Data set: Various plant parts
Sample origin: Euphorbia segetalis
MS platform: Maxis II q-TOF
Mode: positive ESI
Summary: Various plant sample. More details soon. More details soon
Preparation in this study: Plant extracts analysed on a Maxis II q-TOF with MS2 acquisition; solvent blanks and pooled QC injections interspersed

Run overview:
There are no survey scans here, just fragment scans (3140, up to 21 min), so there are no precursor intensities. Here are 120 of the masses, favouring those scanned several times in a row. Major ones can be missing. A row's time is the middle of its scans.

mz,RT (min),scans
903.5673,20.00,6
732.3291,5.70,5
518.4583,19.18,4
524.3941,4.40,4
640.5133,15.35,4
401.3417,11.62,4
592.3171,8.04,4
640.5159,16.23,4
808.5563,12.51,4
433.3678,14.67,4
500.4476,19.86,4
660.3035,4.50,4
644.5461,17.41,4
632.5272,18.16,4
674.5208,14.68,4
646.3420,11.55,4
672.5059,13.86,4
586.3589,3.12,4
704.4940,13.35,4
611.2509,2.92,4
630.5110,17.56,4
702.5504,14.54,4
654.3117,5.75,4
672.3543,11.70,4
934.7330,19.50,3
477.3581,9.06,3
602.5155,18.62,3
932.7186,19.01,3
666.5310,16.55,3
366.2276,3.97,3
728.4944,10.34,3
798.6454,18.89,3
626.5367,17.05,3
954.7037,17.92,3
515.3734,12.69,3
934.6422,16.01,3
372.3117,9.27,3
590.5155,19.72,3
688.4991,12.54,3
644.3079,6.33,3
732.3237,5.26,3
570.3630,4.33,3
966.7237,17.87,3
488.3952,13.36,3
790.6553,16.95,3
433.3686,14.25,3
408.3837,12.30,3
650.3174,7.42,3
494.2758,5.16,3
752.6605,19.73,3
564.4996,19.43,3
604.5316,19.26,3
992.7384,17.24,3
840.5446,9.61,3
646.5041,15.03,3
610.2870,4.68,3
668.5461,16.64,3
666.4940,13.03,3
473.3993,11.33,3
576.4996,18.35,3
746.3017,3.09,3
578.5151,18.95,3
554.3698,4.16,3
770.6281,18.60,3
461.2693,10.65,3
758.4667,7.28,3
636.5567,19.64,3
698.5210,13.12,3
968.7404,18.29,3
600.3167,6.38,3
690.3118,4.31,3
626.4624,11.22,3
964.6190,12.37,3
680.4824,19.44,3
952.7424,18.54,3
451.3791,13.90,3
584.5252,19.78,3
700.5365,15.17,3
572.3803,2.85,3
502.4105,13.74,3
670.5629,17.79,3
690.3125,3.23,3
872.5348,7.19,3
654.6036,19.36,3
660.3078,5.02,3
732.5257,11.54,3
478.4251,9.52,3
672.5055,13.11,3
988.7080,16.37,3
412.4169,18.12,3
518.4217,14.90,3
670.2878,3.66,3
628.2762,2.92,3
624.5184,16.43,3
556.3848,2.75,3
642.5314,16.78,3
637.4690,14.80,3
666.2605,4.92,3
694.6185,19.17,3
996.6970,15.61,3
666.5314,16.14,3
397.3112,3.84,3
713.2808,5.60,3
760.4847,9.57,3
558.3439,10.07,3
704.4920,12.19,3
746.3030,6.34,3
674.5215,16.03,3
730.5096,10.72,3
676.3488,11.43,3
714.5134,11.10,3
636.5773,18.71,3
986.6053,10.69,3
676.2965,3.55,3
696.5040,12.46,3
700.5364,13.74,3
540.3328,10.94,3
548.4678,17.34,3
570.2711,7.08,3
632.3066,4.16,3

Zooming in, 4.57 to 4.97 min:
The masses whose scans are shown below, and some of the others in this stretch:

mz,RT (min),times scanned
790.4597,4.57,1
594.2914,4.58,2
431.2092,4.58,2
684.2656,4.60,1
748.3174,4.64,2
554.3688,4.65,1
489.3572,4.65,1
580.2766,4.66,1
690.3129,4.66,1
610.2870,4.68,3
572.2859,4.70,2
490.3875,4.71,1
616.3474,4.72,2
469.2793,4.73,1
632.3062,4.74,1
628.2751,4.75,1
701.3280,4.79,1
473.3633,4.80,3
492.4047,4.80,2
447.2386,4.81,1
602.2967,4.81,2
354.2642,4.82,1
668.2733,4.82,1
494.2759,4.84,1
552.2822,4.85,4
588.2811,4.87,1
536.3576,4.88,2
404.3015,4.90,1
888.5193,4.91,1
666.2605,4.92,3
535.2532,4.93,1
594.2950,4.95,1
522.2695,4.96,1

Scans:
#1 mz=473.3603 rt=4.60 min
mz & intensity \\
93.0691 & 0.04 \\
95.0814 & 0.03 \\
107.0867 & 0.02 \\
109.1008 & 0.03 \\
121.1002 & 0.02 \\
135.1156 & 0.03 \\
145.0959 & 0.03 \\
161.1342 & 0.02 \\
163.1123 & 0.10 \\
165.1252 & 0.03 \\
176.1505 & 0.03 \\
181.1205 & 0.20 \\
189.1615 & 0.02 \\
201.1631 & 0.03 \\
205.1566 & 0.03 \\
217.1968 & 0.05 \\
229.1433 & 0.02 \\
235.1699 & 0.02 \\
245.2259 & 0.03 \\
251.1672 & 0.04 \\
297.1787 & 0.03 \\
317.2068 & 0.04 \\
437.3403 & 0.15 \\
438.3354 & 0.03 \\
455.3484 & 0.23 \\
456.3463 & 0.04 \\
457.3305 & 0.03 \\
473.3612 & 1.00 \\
Best ion formula, uncertain: C28H50NaO4+.

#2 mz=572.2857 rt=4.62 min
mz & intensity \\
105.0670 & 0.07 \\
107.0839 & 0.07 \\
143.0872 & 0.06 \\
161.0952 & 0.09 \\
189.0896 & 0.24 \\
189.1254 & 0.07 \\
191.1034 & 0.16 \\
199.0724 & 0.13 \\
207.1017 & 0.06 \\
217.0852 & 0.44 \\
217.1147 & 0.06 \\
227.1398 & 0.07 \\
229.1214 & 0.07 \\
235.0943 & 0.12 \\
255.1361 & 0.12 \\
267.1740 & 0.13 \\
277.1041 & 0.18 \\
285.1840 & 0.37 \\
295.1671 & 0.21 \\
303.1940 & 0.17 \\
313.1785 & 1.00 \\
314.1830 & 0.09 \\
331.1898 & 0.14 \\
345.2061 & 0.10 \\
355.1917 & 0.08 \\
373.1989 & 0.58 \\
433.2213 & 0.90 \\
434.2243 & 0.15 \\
Likely formula C31H38O9 ([M+NH4]+, ion C31H42NO9+). Confidence 0.98. Class: Prenol lipids.
Peaks:
433.2213 C24H33O7+ loss of C7H9NO2
373.1989 C22H29O5+ loss of C9H13NO4
345.2061 C21H29O4+
331.1898 C20H27O4+
313.1785 C20H25O3+
303.1940 C19H27O3+
295.1671 C20H23O2+
285.1840 C19H25O2+
267.1740 C19H23O+
229.1214 C15H17O2+
217.0852 C13H13O3+
207.1017 C12H15O3+
189.0896 C12H13O2+
161.0952 C11H13O+

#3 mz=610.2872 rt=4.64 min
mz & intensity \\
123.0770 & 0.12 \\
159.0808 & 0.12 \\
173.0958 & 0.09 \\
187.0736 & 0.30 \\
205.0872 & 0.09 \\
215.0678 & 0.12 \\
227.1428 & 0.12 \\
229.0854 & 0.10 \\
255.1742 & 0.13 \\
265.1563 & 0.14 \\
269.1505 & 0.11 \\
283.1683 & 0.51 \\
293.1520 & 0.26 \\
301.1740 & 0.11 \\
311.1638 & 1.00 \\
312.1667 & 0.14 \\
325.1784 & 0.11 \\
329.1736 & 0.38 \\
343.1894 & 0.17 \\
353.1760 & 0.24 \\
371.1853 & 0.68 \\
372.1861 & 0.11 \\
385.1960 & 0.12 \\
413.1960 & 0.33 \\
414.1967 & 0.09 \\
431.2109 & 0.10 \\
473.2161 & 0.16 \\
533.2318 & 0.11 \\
Likely formula C30H40O12 ([M+NH4]+, ion C30H44NO12+). Confidence 0.99.
Peaks:
473.2161 C26H33O8+ loss of C4H11NO4
431.2109 C17H35O12+ loss of C13H9N
413.1960 C24H29O6+ loss of C6H15NO6
371.1853 C22H27O5+
343.1894 C21H27O4+
329.1736 C20H25O4+
325.1784 C21H25O3+
311.1638 C20H23O3+
293.1520 C20H21O2+
283.1683 C19H23O2+
255.1742 C18H23O+
229.0854 C14H13O3+
227.1428 C16H19O+
173.0958 C12H13O+
159.0808 C11H11O+
Candidates for C30H40O12 [M+NH4]+, with the chance of each:
C=C1C(OC(C)=O)C(OC(C)=O)C(=O)C(C)(C)C=CC(C)C(=O)C2(OC(C)=O)CC(C)C(OC(C)=O)C2C1OC(C)=O, p=6%
Esulatin B, C=C1C(OC(C)=O)CC(=O)C(C)(C)C=CC(C)C(=O)C2(OC(C)=O)CC(C)(OC(C)=O)C(OC(C)=O)C2C1OC(C)=O, p=6%
none of these, p=88%

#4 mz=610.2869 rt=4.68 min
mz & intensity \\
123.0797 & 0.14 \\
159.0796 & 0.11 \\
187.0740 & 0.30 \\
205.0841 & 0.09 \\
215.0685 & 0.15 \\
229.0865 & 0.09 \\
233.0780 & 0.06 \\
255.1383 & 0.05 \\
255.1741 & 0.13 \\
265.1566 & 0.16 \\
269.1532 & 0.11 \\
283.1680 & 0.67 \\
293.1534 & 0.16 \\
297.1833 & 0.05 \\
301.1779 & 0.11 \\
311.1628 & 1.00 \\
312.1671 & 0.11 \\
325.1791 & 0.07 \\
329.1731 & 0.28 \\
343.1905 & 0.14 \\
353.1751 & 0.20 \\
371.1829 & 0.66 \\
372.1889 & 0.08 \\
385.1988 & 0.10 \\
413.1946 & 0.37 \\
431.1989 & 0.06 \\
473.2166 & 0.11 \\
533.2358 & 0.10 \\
Likely formula C30H40O12 ([M+NH4]+, ion C30H44NO12+). Confidence 1.00. Class: Prenol lipids.
Peaks:
533.2358 C28H37O10+ loss of C2H7NO2
473.2166 C26H33O8+ loss of C4H11NO4
413.1946 C24H29O6+ loss of C6H15NO6
385.1988 C23H29O5+
371.1829 C22H27O5+
353.1751 C22H25O4+
343.1905 C21H27O4+
329.1731 C20H25O4+
325.1791 C21H25O3+
311.1628 C20H23O3+
301.1779 C19H25O3+
297.1833 C20H25O2+
293.1534 C20H21O2+
283.1680 C19H23O2+
269.1532 C18H21O2+
255.1741 C18H23O+
255.1383 C17H19O2+
187.0740 C12H11O2+
159.0796 C11H11O+
123.0797 C8H11O+
Candidates for C30H40O12 [M+NH4]+, with the chance of each:
C=C1C(OC(C)=O)C(OC(C)=O)C(=O)C(C)(C)C=CC(C)C(=O)C2(OC(C)=O)CC(C)C(OC(C)=O)C2C1OC(C)=O, p=6%
Esulatin B, C=C1C(OC(C)=O)CC(=O)C(C)(C)C=CC(C)C(=O)C2(OC(C)=O)CC(C)(OC(C)=O)C(OC(C)=O)C2C1OC(C)=O, p=6%
none of these, p=88%

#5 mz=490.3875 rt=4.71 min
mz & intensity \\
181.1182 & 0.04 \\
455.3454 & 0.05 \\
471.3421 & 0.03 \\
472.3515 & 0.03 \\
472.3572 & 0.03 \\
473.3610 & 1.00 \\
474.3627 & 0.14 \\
Likely formula C30H48O4 ([M+NH4]+, ion C30H52NO4+). This scan alone may not settle the call. Confidence 0.91.
Peaks:
473.3610 C30H49O4+ loss of NH3

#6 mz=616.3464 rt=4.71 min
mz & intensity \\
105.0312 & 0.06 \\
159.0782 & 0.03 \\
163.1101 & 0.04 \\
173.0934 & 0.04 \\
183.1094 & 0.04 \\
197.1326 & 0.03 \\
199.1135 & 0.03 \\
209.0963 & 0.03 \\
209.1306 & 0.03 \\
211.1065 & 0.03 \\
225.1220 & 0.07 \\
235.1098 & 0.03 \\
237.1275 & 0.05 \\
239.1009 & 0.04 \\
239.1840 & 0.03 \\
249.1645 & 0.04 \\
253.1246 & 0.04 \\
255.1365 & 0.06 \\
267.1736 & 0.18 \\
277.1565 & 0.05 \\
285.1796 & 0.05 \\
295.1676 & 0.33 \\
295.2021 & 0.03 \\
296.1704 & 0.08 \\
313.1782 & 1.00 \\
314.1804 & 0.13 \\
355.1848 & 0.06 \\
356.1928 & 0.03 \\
Likely formula C34H46O9 ([M+NH4]+, ion C34H50NO9+). Confidence 0.93. Class: Prenol lipids.
Peaks:
313.1782 C20H25O3+
295.1676 C20H23O2+
267.1736 C19H23O+
255.1365 C17H19O2+
237.1275 C17H17O+

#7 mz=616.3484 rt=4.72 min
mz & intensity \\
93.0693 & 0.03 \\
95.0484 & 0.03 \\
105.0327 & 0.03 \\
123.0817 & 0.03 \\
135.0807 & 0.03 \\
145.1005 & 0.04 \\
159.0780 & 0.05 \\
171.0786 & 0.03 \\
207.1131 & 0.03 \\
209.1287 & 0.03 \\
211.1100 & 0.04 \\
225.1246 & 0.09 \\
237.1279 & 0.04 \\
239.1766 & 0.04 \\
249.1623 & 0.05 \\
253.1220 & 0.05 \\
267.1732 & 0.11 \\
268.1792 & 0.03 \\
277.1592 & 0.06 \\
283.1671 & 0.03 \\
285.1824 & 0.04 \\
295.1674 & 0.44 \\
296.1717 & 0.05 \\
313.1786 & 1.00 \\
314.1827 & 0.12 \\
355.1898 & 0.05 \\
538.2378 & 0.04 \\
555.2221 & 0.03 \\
Likely formula C34H46O9 ([M+NH4]+, ion C34H50NO9+). Confidence 0.93.
Peaks:
355.1898 C22H27O4+
313.1786 C20H25O3+
295.1674 C20H23O2+
277.1592 C20H21O+
267.1732 C19H23O+
253.1220 C17H17O2+
249.1623 C19H21+
237.1279 C17H17O+
145.1005 C11H13+

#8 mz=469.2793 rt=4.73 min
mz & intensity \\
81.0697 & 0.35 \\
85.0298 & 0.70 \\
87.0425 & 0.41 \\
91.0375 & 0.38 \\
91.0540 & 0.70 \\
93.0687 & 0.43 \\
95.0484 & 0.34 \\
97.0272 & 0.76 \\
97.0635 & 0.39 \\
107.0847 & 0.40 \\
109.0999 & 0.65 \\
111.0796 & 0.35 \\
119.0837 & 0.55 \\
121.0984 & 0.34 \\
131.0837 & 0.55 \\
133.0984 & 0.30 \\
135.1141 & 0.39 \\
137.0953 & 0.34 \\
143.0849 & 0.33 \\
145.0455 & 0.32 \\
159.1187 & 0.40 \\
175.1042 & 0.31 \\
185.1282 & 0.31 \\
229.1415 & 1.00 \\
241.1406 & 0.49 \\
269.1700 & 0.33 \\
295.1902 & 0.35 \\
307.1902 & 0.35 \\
Best ion formula, uncertain: C25H41O8+.

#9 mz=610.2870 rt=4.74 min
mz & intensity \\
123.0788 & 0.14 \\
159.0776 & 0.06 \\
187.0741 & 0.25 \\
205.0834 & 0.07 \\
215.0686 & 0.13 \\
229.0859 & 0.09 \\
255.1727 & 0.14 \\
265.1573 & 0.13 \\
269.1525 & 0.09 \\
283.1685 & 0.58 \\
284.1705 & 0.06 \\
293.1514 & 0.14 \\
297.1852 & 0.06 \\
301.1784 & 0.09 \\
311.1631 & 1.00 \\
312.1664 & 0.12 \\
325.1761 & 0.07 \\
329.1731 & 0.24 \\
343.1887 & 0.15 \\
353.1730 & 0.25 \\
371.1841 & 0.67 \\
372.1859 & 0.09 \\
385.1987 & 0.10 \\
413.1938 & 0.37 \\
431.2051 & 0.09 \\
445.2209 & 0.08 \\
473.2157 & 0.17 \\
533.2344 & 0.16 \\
Likely formula C30H40O12 ([M+NH4]+, ion C30H44NO12+). Confidence 1.00.
Peaks:
533.2344 C28H37O10+ loss of C2H7NO2
473.2157 C26H33O8+ loss of C4H11NO4
445.2209 C25H33O7+ loss of C5H11NO5
431.2051 C24H31O7+ loss of C6H13NO5
413.1938 C24H29O6+ loss of C6H15NO6
385.1987 C23H29O5+
371.1841 C22H27O5+
353.1730 C22H25O4+
343.1887 C21H27O4+
329.1731 C20H25O4+
311.1631 C20H23O3+
301.1784 C19H25O3+
297.1852 C20H25O2+
283.1685 C19H23O2+
269.1525 C18H21O2+
265.1573 C19H21O+
255.1727 C18H23O+
229.0859 C14H13O3+
187.0741 C12H11O2+
Candidates for C30H40O12 [M+NH4]+, with the chance of each:
C=C1C(OC(C)=O)C(OC(C)=O)C(=O)C(C)(C)C=CC(C)C(=O)C2(OC(C)=O)CC(C)C(OC(C)=O)C2C1OC(C)=O, p=6%
Esulatin B, C=C1C(OC(C)=O)CC(=O)C(C)(C)C=CC(C)C(=O)C2(OC(C)=O)CC(C)(OC(C)=O)C(OC(C)=O)C2C1OC(C)=O, p=6%
none of these, p=88%

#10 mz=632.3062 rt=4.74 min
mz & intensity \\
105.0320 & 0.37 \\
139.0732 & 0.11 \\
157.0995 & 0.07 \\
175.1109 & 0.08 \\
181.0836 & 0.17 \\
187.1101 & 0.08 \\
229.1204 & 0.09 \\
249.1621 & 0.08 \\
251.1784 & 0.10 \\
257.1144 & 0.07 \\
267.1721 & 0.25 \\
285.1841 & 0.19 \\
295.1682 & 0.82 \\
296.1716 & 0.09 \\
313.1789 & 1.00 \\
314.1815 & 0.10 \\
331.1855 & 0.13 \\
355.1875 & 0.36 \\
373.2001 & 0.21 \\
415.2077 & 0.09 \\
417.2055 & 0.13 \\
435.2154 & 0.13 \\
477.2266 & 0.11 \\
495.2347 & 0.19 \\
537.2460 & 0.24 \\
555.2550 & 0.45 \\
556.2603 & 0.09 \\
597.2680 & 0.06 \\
Likely formula C33H42O11 ([M+NH4]+, ion C33H46NO11+). Confidence 0.98.
Peaks:
597.2680 C33H41O10+ loss of H2O + NH3
555.2550 C31H39O9+ loss of C2H7NO2
537.2460 C31H37O8+
495.2347 C29H35O7+ loss of C4H11NO4
435.2154 C27H31O5+ loss of C6H15NO6
373.2001 C22H29O5+
313.1789 C20H25O3+
295.1682 C20H23O2+
285.1841 C19H25O2+
251.1784 C19H23+
249.1621 C19H21+
175.1109 C12H15O+

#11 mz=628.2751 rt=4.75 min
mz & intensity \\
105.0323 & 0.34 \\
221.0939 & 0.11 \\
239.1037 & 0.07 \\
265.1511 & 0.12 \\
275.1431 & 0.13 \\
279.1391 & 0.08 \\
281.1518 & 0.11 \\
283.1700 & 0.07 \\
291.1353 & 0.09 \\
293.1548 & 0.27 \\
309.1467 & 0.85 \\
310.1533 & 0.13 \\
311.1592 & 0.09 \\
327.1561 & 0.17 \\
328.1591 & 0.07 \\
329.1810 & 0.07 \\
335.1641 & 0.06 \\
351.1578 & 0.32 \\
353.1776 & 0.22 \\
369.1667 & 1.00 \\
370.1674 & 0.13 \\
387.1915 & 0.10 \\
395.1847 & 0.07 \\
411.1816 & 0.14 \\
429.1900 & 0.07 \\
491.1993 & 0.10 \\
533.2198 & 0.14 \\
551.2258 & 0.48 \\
Best ion formula, uncertain: C33H42NO11+. Another ion of the same compound would help confirm this. Confidence 0.64.
Peaks:
551.2258 C31H35O9+ loss of C2H7NO2
429.1900 C24H29O7+ loss of C9H13NO4
395.1847 C24H27O5+
353.1776 C25H23NO+•
351.1578 C22H23O4+
335.1641 C22H23O3+
329.1810 C13H29O9+
309.1467 C20H21O3+
283.1700 C19H23O2+
281.1518 C19H21O2+
275.1431 C20H19O+
105.0323 C7H5O+

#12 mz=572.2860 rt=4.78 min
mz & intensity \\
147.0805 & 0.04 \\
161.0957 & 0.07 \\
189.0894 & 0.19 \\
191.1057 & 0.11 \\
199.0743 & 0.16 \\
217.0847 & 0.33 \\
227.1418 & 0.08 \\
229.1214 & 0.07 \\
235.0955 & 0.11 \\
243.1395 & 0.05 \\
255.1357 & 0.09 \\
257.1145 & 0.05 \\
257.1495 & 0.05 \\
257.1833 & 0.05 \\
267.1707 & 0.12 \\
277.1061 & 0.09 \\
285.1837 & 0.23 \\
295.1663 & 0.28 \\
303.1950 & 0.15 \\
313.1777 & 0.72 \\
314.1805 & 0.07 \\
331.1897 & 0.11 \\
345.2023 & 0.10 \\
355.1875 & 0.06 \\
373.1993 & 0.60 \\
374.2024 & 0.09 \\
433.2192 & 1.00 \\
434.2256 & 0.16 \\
Likely formula C31H38O9 ([M+NH4]+, ion C31H42NO9+). Confidence 0.98.
Peaks:
433.2192 C24H33O7+ loss of C7H9NO2
373.1993 C22H29O5+ loss of C9H13NO4
331.1897 C20H27O4+
313.1777 C20H25O3+
303.1950 C19H27O3+
285.1837 C19H25O2+
277.1061 C15H17O5+
235.0955 C13H15O4+
229.1214 C15H17O2+
227.1418 C16H19O+
217.0847 C13H13O3+
199.0743 C13H11O2+
191.1057 C12H15O2+
161.0957 C11H13O+
147.0805 C10H11O+

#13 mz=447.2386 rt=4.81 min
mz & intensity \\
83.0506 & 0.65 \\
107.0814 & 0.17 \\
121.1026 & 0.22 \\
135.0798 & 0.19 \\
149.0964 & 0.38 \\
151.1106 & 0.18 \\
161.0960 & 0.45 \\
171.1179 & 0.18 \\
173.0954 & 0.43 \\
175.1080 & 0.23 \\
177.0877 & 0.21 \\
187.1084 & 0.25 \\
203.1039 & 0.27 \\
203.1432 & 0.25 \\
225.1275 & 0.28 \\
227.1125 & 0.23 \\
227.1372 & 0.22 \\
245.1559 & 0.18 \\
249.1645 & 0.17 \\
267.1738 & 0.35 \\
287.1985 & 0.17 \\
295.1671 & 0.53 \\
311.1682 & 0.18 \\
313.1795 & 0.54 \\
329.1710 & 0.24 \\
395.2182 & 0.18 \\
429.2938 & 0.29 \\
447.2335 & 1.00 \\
Mass differences fit C6H12O6 to 267.1738. By mass alone: 149.0964 C10H13O+, 107.0814 C3H11N2O2+. Formula: undetermined. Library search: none.

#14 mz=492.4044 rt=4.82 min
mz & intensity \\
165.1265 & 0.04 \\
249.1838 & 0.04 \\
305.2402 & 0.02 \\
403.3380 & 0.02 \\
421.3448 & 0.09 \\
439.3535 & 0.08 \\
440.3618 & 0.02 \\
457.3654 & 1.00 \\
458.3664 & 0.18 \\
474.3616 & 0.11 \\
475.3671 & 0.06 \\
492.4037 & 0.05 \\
Mass differences fit H2O + NH3 to 457.3654. Tentative formulas, best first: C30H54NO4+ 0.62. If right, neutral C30H53NO4, [M+H]+. If C30H54NO4+: fragment formulas: 457.3654 C30H49O3+, 421.3448 C30H45O+, 249.1838 C16H25O2+, 165.1265 C11H17O+. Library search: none.

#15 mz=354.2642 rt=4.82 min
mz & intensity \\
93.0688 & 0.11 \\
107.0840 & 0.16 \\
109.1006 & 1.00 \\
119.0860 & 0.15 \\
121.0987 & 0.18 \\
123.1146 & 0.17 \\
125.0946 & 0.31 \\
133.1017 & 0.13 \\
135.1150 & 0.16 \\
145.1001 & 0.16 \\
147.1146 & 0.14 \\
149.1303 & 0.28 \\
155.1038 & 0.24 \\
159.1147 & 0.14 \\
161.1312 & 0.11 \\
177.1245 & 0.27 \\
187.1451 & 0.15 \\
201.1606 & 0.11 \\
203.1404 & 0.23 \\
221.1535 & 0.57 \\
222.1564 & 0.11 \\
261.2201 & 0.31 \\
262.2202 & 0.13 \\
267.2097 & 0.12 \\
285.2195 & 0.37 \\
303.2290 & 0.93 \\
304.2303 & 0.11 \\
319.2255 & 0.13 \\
Likely formula C20H32O4 ([M+NH4]+, ion C20H36NO4+).

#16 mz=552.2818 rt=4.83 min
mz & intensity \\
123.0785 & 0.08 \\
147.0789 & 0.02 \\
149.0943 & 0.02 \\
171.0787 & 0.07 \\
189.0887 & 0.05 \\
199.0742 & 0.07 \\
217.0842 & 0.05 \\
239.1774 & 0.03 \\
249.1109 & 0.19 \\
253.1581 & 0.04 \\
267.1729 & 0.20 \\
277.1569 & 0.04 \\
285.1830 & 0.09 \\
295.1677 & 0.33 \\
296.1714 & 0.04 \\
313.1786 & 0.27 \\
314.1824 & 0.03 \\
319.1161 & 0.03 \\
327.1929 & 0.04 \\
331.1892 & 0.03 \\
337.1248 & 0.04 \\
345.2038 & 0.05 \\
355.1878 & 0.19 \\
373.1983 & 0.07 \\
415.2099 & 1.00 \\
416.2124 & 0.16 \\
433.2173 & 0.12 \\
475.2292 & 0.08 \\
Likely formula C28H38O10 ([M+NH4]+, ion C28H42NO10+). Confidence 1.00.
Peaks:
475.2292 C26H35O8+ loss of C2H7NO2
415.2099 C24H31O6+ loss of C4H11NO4
373.1983 C22H29O5+ loss of C6H13NO5
345.2038 C21H29O4+
313.1786 C20H25O3+
295.1677 C20H23O2+
285.1830 C19H25O2+
267.1729 C19H23O+
249.1109 C14H17O4+
199.0742 C13H11O2+
Candidates for C28H38O10 [M+NH4]+, with the chance of each:
C=C1C(OC(C)=O)CC(=O)C(C)(C)C=CC(C)C(=O)C2(OC(C)=O)CC(C)C(OC(C)=O)C2C1OC(C)=O, p=12%
CC(=O)OC1C(=O)C(C)=CC23OC2(CC(C)C3OC(C)=O)C(OC(C)=O)C(C)C(OC(C)=O)C2C1C2(C)C, p=8%
none of these, p=80%

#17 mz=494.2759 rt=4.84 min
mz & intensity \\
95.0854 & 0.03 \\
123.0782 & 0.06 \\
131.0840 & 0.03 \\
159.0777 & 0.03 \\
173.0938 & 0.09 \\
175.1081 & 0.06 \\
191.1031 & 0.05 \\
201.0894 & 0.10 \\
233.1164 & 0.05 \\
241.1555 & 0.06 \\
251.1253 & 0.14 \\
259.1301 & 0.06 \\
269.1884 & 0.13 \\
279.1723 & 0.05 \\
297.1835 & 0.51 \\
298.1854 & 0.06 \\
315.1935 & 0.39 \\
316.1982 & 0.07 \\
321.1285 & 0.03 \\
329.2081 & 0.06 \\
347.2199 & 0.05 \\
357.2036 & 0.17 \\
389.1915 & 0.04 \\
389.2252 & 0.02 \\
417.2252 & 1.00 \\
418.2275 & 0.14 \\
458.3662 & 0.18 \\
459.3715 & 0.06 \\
Likely formula C26H36O8 ([M+NH4]+, ion C26H40NO8+). Confidence 0.99. Class: Prenol lipids.
Peaks:
417.2252 C24H33O6+ loss of C2H7NO2
357.2036 C22H29O4+ loss of C4H11NO4
347.2199 C21H31O4+ loss of C5H9NO4
315.1935 C20H27O3+ loss of C6H13NO5
297.1835 C20H25O2+ loss of C6H15NO6
269.1884 C19H25O+
233.1164 C14H17O3+

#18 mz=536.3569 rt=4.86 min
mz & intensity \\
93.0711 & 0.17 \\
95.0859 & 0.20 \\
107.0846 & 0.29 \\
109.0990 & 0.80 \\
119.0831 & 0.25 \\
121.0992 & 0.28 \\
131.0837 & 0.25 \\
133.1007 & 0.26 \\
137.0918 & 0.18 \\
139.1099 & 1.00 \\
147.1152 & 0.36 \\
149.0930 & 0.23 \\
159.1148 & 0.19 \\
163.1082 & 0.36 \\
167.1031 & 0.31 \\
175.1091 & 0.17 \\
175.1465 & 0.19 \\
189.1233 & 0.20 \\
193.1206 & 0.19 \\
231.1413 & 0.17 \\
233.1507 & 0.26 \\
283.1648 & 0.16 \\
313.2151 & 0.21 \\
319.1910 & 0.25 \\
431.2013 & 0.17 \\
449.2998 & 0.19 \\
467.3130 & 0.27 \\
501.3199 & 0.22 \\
Best ion formula, uncertain: C30H50NO7+. This scan alone may not settle the call. Much of the strong signal is not assigned to this ion.

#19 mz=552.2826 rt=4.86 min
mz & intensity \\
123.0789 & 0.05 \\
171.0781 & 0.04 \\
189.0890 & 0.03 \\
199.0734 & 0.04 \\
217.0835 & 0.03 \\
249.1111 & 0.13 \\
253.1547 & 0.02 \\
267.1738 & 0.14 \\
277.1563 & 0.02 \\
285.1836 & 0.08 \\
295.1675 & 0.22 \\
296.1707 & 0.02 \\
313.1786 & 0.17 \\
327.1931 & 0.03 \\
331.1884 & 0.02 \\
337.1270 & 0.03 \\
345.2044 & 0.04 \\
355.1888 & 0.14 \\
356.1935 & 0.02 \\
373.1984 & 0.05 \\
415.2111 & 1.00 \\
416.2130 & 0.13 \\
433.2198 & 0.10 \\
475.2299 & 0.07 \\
Likely formula C28H38O10 ([M+NH4]+, ion C28H42NO10+). Confidence 1.00.
Peaks:
475.2299 C26H35O8+ loss of C2H7NO2
433.2198 C24H33O7+ loss of C4H9NO3
415.2111 C24H31O6+ loss of C4H11NO4
373.1984 C22H29O5+ loss of C6H13NO5
355.1888 C22H27O4+ loss of C6H15NO6
345.2044 C21H29O4+
313.1786 C20H25O3+
295.1675 C20H23O2+
285.1836 C19H25O2+
267.1738 C19H23O+
249.1111 C14H17O4+
Candidates for C28H38O10 [M+NH4]+, with the chance of each:
C=C1C(OC(C)=O)CC(=O)C(C)(C)C=CC(C)C(=O)C2(OC(C)=O)CC(C)C(OC(C)=O)C2C1OC(C)=O, p=12%
CC(=O)OC1C(=O)C(C)=CC23OC2(CC(C)C3OC(C)=O)C(OC(C)=O)C(C)C(OC(C)=O)C2C1C2(C)C, p=8%
none of these, p=80%

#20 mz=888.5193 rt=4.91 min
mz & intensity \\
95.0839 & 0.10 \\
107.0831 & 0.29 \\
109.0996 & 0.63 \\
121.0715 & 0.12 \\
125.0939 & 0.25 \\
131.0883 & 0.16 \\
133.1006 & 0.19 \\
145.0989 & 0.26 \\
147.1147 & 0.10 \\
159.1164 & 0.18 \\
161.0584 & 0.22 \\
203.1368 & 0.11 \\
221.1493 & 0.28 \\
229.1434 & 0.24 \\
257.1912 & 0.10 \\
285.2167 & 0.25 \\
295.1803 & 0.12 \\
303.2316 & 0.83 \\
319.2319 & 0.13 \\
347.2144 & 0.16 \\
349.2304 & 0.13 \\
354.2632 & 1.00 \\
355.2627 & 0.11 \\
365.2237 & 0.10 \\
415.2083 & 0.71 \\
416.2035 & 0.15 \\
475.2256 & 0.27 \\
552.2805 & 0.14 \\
By mass alone: 159.1164 C12H15+. Formula: undetermined. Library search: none.

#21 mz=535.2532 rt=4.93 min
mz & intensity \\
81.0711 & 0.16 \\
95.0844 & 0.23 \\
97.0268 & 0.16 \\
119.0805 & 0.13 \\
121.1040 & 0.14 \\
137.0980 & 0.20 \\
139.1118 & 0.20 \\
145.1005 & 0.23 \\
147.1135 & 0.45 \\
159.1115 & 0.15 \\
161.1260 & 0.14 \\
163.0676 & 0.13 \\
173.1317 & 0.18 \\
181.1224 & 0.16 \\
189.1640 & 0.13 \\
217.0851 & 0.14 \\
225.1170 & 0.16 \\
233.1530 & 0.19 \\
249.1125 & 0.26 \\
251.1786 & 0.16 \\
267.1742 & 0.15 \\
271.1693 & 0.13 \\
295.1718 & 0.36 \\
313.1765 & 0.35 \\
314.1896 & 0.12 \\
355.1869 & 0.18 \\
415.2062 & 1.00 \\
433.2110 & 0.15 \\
Best ion formula, uncertain: C28H39O10+. Another ion of the same compound would help confirm this. Much of the strong signal is not assigned to this ion.

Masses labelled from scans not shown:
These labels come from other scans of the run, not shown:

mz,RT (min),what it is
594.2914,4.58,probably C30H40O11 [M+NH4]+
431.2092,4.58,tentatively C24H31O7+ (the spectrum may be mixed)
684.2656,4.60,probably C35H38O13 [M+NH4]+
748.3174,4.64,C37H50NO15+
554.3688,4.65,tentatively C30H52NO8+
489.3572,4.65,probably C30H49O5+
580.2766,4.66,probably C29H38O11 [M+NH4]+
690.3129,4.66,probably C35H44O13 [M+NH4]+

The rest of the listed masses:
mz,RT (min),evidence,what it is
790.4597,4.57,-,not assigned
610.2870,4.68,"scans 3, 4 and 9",probably C30H40O12 [M+NH4]+
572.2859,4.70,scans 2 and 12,probably C31H38O9 [M+NH4]+
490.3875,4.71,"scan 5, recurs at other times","probably C30H48O4 [M+NH4]+ (perhaps background, or a peak's tail)"
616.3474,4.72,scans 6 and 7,probably C34H46O9 [M+NH4]+
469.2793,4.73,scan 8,tentatively C25H41O8+
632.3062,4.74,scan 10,probably C33H42O11 [M+NH4]+
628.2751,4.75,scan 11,tentatively C33H42NO11+
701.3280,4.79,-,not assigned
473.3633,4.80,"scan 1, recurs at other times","tentatively C28H50NaO4+ (perhaps background, or a peak's tail)"
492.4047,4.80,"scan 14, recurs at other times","not assigned (perhaps background, or a peak's tail)"
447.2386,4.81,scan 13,not assigned
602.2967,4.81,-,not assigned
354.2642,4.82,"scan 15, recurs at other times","probably C20H32O4 [M+NH4]+ (perhaps background, or a peak's tail)"
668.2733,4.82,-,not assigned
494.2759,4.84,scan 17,probably C26H36O8 [M+NH4]+
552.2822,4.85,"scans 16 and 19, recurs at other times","probably C28H38O10 [M+NH4]+ (perhaps background, or a peak's tail)"
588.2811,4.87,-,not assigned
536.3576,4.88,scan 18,tentatively C30H50NO7+ (the spectrum may be mixed)
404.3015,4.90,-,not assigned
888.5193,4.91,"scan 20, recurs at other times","not assigned (perhaps background, or a peak's tail)"
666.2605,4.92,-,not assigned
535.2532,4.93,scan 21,tentatively C28H39O10+ (the spectrum may be mixed)
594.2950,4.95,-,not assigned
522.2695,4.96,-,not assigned